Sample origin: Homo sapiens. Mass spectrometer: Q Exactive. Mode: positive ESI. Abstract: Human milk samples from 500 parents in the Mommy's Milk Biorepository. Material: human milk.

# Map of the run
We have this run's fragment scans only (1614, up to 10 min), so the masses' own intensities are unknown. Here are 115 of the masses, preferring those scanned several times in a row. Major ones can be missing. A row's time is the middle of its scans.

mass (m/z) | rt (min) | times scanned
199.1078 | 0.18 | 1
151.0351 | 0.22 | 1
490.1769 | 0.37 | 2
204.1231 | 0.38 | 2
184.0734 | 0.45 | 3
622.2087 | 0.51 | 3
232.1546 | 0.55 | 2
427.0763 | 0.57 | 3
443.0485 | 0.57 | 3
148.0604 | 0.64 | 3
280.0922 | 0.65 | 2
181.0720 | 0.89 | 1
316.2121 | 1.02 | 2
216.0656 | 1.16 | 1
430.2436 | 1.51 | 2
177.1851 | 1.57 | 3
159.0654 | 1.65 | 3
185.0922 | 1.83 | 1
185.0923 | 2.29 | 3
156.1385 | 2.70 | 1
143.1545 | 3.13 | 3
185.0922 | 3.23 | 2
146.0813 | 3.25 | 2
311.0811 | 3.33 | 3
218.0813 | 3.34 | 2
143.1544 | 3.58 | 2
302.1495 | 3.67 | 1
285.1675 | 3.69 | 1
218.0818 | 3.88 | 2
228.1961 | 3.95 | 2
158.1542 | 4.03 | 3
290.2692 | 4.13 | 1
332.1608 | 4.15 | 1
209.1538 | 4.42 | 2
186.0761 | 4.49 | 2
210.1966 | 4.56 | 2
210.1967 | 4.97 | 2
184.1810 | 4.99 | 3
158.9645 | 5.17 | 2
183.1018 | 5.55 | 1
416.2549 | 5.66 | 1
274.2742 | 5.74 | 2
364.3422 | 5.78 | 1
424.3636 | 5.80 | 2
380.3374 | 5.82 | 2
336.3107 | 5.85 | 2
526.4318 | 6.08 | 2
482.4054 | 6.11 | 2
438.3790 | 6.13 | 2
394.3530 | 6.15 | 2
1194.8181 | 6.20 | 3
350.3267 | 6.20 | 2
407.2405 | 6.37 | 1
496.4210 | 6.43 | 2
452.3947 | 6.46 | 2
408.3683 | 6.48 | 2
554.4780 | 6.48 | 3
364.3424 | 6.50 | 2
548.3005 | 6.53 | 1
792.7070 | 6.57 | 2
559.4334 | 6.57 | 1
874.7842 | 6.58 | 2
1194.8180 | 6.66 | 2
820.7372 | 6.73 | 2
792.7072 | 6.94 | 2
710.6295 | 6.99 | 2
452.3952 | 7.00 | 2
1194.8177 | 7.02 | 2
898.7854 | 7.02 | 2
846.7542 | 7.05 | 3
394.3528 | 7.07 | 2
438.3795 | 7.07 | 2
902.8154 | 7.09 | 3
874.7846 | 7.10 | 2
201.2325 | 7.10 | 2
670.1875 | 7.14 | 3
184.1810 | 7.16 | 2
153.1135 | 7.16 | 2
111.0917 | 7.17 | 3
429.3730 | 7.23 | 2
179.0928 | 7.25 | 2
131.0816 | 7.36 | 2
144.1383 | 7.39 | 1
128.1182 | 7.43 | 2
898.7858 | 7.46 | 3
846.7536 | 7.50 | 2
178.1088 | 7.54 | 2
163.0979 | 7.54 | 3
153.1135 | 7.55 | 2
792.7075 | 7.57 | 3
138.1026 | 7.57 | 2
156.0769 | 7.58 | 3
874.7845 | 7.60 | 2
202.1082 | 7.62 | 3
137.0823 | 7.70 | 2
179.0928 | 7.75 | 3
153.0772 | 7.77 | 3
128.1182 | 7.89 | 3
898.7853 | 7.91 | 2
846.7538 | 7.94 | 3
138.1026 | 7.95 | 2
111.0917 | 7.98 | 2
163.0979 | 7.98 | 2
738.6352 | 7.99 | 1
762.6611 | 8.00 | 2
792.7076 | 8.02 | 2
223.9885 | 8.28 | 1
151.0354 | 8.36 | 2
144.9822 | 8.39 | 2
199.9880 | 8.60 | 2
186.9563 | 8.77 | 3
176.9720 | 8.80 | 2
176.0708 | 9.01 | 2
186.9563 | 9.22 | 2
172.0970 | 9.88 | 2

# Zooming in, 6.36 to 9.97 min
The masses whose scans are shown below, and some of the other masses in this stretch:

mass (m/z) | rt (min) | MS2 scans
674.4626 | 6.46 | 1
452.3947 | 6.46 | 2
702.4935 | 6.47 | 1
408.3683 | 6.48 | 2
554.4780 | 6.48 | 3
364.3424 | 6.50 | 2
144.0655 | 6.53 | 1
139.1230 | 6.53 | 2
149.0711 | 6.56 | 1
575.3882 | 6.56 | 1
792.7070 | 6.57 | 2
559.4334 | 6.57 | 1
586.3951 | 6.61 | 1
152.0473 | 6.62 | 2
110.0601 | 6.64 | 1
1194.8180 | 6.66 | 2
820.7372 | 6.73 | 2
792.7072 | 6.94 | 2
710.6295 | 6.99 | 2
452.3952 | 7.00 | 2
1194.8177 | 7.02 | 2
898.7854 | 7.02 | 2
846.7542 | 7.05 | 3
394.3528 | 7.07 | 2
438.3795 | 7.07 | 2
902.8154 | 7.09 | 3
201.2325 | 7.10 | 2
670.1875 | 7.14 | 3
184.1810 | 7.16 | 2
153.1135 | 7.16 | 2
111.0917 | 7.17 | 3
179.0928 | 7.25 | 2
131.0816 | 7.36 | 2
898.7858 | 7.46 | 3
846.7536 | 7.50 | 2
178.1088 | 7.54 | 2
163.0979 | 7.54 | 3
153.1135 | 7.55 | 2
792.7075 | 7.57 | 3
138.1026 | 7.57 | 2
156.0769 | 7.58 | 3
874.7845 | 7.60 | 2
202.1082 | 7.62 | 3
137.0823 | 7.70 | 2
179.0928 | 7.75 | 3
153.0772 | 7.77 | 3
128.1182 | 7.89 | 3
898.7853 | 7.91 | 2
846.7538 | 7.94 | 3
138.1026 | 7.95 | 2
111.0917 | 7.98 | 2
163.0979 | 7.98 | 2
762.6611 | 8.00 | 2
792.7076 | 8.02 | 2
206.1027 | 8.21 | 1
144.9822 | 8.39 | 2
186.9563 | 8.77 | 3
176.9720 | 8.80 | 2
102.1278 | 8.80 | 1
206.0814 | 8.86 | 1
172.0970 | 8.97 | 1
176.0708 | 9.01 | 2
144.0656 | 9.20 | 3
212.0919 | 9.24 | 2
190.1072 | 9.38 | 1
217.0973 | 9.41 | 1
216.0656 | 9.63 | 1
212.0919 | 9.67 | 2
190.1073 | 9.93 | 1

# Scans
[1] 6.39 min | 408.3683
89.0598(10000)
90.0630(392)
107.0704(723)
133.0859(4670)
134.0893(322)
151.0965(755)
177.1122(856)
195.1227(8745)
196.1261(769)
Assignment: Assigned product ions: 195.1227 C8H19O5+, 151.0965 C6H15O4+. Tentatively 2-[2-[2-(2-tetradecoxyethoxy)ethoxy]ethoxy]ethanol, CCCCCCCCCCCCCCOCCOCCOCCOCCO or a related isomer (C22H46O5, [M+NH4]+). (p = 0.64) Class: Organooxygen compounds.

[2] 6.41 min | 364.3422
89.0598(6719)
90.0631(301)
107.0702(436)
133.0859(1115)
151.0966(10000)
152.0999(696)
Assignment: Assigned product ions: 151.0966 C6H15O4+, 107.0702 C4H11O3+. Tentatively 2-[2-(2-tetradecoxyethoxy)ethoxy]ethanol, CCCCCCCCCCCCCCOCCOCCOCCO or a related isomer (C20H42O4, [M+NH4]+). (p = 0.52) Class: Organooxygen compounds.

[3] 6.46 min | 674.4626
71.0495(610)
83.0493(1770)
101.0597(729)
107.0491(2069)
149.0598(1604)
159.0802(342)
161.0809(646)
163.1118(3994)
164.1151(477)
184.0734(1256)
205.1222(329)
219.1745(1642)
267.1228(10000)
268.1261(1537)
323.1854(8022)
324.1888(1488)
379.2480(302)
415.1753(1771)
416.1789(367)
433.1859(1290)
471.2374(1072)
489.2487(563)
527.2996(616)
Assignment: Fragment formulas: 323.1854 C18H27O5+, 267.1228 C14H19O5+. [M+NH4]+ of C39H60O8, probably CC(C)(C)c1cc(CCC(=O)OCC(CO)(CO)COC(=O)CCc2cc(C(C)(C)C)c(O)c(C(C)(C)C)c2)cc(C(C)(C)C)c1O. (p = 0.75). Class: Benzene and substituted derivatives.
Chance of each structure for C39H60O8 [M+NH4]+:
CC(C)(C)c1cc(CCC(=O)OCC(CO)(CO)COC(=O)CCc2cc(C(C)(C)C)c(O)c(C(C)(C)C)c2)cc(C(C)(C)C)c1O (75%)
something else (25%)

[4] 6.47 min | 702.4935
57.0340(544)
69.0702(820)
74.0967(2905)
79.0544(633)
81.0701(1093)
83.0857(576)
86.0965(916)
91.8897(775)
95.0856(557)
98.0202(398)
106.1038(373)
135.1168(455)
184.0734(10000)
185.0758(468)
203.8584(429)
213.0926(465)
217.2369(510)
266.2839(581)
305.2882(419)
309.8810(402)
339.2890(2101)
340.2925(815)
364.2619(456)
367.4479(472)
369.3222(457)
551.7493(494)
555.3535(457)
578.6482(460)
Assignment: By mass alone: 86.0965 C5H12N+, 81.0701 C6H9+, 79.0544 C6H7+, 74.0967 C4H12N+, 69.0702 C5H9+. Ranked ion formulas (unconfirmed): C41H68NO8+ 0.36. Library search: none.

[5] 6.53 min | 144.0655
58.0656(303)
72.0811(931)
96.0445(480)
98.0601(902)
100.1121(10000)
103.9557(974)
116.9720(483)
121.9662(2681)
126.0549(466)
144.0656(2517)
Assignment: Best ion formula, uncertain: C6H10NO3+. This ion alone may not settle the call. Some main peaks are unassigned, so the spectrum may be mixed.

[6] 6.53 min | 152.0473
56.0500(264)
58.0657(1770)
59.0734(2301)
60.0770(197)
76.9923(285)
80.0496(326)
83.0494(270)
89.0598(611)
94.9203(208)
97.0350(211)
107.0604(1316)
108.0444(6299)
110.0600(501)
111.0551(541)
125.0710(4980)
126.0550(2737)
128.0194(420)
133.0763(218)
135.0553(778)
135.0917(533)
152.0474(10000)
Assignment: Ion formula C6H11KNO+; adduct and structure open. This ion alone may not settle the call.

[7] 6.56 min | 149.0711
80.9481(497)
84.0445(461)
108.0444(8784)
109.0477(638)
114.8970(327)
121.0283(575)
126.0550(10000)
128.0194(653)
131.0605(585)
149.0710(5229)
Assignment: Peaks explained: 131.0605 C8H7N2+, 108.0444 C6H6NO+. Ion formula C8H9N2O+; adduct and structure open.

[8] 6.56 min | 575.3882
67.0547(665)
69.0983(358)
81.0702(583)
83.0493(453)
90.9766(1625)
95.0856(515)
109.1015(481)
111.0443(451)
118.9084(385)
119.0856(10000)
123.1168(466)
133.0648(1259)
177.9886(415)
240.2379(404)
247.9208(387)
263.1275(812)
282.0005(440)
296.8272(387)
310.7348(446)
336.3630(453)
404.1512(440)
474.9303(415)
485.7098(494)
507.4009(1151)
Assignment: By mass alone: 119.0856 C9H11+, 95.0856 C7H11+, 81.0702 C6H9+, 67.0547 C5H7+. Formula: undetermined. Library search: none.

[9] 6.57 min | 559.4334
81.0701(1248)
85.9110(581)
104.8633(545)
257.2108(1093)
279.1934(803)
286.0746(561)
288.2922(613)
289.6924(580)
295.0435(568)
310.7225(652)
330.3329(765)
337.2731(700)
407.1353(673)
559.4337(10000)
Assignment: Ion formula C33H60NaO5+; adduct and structure open. This ion alone may not settle the call.

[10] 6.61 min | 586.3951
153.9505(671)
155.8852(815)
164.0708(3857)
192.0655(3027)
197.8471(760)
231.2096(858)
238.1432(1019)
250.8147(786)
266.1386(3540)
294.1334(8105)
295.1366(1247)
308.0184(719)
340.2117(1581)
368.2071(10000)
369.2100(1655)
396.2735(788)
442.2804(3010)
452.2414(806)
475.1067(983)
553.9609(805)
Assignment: Ranked ion formulas (unconfirmed): C31H56NO9+ 0.67. If C31H56NO9+: assigned product ions: 368.2071 C19H30NO6+, 294.1334 C15H20NO5+, 266.1386 C14H20NO4+, 164.0708 C9H10NO2+. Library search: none.

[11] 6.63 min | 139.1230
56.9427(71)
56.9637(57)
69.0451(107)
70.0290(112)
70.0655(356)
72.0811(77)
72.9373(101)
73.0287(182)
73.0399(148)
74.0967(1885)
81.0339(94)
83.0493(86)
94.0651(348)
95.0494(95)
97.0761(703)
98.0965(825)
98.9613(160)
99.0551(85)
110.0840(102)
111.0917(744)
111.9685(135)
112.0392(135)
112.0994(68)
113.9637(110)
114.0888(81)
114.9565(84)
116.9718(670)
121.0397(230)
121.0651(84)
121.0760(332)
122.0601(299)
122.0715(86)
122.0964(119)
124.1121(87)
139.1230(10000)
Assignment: Neutral losses: C2H4 to 111.0917, C3H6 to 97.0761, C2H7N to 94.0651. Fragments: 111.0917 C6H11N2+, 98.0965 C6H12N+, 74.0967 C4H12N+. Best ion formula, uncertain: C8H15N2+. (p = 0.88)

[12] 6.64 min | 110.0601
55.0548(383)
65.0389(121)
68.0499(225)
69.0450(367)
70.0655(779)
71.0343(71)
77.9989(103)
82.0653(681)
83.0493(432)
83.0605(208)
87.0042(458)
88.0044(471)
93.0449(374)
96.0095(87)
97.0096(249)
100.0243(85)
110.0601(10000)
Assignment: Neutral losses: HCN to 83.0493, CO to 82.0653, C2H2O to 68.0499, CH3NO to 65.0389. Fragment formulas: 83.0493 C5H7O+, 82.0653 C5H8N+, 68.0499 C4H6N+, 55.0548 C4H7+. Best ion formula, uncertain: C6H8NO+. (p = 0.82)

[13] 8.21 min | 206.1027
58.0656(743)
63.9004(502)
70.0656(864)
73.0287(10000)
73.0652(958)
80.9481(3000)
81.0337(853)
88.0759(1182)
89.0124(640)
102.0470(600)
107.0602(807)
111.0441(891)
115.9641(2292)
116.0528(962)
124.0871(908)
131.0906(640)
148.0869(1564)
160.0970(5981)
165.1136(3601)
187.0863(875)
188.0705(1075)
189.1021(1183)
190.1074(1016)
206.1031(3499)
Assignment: Assigned product ions: 160.0970 C7H14NO3+, 73.0287 C3H5O2+. Ion formula C8H16NO5+; adduct and structure open. (p = 1.00)

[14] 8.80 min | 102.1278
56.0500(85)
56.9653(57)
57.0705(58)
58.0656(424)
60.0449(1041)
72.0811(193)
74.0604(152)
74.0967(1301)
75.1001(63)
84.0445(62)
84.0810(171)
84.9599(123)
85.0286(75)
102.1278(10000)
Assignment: Peaks explained: 74.0967 C4H12N+, 58.0656 C3H8N+. C6H16N+; most likely C6H15N as [M+H]+. No structure assigned. (p = 0.97). Class: Organonitrogen compounds.
Chance of each structure for C6H15N [M+H]+:
Triethylamine, CCN(CC)CC (56%)
something else (44%)

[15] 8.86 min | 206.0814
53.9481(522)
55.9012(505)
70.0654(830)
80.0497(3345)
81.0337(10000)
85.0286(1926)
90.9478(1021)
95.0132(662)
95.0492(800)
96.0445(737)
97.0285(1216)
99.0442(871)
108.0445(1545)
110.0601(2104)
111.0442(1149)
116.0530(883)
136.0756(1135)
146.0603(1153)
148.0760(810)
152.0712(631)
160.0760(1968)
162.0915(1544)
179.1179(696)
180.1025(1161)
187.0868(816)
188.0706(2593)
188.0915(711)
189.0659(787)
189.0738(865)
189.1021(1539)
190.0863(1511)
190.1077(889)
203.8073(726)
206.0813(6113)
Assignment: Fragment formulas: 188.0706 C11H10NO2+, 110.0601 C6H8NO+, 81.0337 C5H5O+, 80.0497 C5H6N+. Ion formula C11H12NO3+; adduct and structure open. (p = 0.99)

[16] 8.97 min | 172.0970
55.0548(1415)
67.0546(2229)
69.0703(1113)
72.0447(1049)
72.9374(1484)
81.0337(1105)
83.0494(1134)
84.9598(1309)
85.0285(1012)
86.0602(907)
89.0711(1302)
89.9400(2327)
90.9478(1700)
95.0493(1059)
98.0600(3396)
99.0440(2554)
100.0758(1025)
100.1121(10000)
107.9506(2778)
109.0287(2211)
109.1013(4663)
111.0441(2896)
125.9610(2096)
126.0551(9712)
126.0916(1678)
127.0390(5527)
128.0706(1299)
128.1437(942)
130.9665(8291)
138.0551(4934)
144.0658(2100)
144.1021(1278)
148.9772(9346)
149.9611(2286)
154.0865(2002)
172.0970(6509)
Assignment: Assigned ions: 126.0551 C6H8NO2+, 100.1121 C6H14N+. Ion formula C8H14NO3+; adduct and structure open. (p = 0.94)

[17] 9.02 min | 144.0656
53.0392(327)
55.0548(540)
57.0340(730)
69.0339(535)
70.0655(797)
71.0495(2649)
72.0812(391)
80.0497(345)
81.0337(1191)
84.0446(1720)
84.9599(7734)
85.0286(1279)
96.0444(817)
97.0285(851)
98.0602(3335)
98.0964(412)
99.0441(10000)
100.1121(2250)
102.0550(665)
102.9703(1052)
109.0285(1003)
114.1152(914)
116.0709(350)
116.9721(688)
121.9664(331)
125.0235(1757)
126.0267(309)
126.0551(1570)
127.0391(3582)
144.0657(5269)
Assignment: Ion formula C6H10NO3+; adduct and structure open. (p = 0.98)

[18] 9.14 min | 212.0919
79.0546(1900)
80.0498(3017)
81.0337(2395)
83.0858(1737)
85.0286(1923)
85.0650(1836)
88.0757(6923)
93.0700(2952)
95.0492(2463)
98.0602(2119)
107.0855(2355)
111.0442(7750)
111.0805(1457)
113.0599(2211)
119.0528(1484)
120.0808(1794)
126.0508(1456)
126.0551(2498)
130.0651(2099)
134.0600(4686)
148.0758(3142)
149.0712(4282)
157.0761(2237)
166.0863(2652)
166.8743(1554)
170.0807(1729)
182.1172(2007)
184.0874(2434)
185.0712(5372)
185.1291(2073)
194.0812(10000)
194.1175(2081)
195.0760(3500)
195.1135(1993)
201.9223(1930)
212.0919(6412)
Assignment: Fragment formulas: 194.0812 C10H12NO3+, 148.0758 C9H10NO+, 134.0600 C8H8NO+, 111.0442 C6H7O2+, 88.0757 C4H10NO+, 80.0498 C5H6N+. Ion formula C10H14NO4+; adduct and structure open. (p = 0.99)

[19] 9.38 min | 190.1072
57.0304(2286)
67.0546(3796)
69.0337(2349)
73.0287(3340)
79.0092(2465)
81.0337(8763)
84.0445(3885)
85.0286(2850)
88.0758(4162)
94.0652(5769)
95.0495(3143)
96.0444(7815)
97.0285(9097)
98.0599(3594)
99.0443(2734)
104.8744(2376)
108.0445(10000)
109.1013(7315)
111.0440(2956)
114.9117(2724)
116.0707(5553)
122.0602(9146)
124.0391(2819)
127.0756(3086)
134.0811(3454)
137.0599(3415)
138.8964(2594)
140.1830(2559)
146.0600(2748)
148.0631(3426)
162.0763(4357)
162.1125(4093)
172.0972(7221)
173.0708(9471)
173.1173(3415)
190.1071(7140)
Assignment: Assigned ions: 122.0602 C7H8NO+, 108.0445 C6H6NO+. Ion formula C8H16NO4+; adduct and structure open. (p = 0.92)

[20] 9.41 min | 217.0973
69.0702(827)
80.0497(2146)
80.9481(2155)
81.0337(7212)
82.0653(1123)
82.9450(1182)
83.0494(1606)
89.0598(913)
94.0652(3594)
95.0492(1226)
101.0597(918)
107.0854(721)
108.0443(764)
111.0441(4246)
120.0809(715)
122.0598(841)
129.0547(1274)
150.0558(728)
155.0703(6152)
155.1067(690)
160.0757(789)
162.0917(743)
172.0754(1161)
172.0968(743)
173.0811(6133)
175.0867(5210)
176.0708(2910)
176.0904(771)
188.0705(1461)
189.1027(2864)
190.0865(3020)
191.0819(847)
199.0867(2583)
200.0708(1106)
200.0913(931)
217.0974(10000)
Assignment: Assigned product ions: 175.0867 C10H11N2O+, 111.0441 C6H7O2+, 94.0652 C6H8N+, 81.0337 C5H5O+. Ion formula C12H13N2O2+; adduct and structure open. (p = 0.99)

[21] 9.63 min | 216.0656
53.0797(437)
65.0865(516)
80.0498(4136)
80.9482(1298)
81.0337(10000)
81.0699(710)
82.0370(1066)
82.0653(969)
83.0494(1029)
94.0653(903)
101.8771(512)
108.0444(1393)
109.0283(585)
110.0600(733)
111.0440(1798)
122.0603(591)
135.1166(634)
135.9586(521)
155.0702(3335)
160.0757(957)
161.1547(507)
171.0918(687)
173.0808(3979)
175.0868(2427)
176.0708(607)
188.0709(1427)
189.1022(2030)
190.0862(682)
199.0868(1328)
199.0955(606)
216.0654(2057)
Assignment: Ion formula C12H10NO3+; adduct and structure open. This ion alone may not settle the call. (p = 0.94)

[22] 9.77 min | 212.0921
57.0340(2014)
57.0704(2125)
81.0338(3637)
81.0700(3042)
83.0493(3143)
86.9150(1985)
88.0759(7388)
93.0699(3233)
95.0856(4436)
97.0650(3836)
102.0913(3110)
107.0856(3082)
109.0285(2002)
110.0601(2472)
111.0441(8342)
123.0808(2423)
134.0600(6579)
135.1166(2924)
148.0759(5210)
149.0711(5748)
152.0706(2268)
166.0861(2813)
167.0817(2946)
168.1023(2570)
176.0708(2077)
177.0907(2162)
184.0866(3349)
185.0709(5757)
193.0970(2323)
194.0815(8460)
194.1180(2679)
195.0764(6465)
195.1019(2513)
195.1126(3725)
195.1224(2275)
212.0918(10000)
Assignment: Assigned product ions: 194.0815 C10H12NO3+, 111.0441 C6H7O2+. Ion formula C10H14NO4+; adduct and structure open. (p = 0.99)

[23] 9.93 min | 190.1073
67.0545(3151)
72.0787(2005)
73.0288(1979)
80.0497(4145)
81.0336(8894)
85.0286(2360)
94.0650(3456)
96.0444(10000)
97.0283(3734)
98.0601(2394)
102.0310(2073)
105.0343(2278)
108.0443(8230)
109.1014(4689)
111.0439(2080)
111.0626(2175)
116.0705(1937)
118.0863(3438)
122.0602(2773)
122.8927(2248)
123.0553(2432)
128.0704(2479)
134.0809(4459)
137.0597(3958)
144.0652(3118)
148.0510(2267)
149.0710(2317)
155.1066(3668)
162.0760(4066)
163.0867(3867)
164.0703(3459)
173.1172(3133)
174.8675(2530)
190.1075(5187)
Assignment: Peaks explained: 108.0443 C6H6NO+, 96.0444 C5H6NO+, 81.0336 C5H5O+. Ion formula C8H16NO4+; adduct and structure open. (p = 0.92)

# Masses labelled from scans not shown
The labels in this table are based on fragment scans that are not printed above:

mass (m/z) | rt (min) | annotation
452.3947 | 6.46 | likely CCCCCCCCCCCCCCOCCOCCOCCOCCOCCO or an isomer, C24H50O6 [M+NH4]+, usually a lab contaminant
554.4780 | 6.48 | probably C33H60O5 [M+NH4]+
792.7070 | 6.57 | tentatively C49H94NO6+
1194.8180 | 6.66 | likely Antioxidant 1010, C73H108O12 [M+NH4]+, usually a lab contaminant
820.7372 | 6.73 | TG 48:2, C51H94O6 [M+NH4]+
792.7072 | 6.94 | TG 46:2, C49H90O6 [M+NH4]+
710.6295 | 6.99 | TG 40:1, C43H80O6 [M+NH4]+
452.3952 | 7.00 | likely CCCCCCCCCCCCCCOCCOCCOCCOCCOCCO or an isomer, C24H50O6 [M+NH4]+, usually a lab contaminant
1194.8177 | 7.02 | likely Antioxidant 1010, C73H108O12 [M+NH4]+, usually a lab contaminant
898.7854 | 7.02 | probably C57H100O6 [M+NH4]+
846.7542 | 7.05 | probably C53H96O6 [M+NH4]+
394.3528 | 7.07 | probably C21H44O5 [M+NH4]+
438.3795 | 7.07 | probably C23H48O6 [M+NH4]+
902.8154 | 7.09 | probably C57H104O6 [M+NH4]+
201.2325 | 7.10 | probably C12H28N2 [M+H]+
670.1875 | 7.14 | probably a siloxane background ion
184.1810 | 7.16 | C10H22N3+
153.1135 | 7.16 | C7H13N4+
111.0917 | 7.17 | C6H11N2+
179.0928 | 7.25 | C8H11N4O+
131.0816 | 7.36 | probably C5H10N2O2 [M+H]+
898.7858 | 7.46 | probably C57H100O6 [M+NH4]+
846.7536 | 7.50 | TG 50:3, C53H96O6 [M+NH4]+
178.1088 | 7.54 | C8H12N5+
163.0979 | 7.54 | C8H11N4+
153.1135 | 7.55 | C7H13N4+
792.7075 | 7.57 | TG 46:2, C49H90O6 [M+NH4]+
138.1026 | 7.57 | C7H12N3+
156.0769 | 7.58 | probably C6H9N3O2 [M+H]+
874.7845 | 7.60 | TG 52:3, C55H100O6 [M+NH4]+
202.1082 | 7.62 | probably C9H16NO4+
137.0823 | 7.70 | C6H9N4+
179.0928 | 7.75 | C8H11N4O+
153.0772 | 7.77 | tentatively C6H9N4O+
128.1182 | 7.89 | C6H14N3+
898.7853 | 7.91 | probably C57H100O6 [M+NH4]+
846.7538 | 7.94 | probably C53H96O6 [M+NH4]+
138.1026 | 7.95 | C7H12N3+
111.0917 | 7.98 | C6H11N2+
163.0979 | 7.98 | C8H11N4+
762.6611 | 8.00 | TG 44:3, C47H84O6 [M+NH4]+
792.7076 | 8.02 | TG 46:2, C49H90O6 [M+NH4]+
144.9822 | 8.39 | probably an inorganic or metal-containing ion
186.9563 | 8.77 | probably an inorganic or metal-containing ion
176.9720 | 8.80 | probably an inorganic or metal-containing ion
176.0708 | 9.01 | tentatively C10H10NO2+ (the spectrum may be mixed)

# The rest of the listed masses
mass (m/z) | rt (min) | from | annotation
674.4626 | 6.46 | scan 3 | likely CC(C)(C)c1cc(CCC(=O)OCC(CO)(CO)COC(=O)CCc2cc(C(C)(C)C)c(O)c(C(C)(C)C)c2)cc(C(C)(C)C)c1O, C39H60O8 [M+NH4]+, usually a lab contaminant
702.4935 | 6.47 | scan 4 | no label
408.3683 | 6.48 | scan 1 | tentatively 2-[2-[2-(2-tetradecoxyethoxy)ethoxy]ethoxy]ethanol or an isomer, C22H46O5 [M+NH4]+, usually a lab contaminant
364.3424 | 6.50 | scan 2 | tentatively 2-[2-(2-tetradecoxyethoxy)ethoxy]ethanol or an isomer, C20H42O4 [M+NH4]+, usually a lab contaminant
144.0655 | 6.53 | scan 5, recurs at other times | tentatively C6H10NO3+ (the spectrum may be mixed) (perhaps background, or a peak's tail)
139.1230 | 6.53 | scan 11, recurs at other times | tentatively C8H15N2+ (perhaps background, or a peak's tail)
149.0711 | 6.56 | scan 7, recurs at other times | probably C8H9N2O+ (perhaps background, or a peak's tail)
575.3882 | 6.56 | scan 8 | no label
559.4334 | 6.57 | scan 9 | probably C33H60NaO5+
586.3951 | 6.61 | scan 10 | no label
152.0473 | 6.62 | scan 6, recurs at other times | probably C6H11KNO+ (perhaps background, or a peak's tail)
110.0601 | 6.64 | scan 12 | tentatively C6H8NO+
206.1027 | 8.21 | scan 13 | C8H16NO5+
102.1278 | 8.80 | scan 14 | probably C6H15N [M+H]+
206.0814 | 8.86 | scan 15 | C11H12NO3+
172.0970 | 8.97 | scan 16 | C8H14NO3+
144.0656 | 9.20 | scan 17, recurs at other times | C6H10NO3+ (perhaps background, or a peak's tail)
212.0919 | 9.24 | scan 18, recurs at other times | C10H14NO4+ (perhaps background, or a peak's tail)
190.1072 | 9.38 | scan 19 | C8H16NO4+
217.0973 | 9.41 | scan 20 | C12H13N2O2+
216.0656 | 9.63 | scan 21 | probably C12H10NO3+
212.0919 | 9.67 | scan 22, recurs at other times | C10H14NO4+ (perhaps background, or a peak's tail)
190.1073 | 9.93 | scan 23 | C8H16NO4+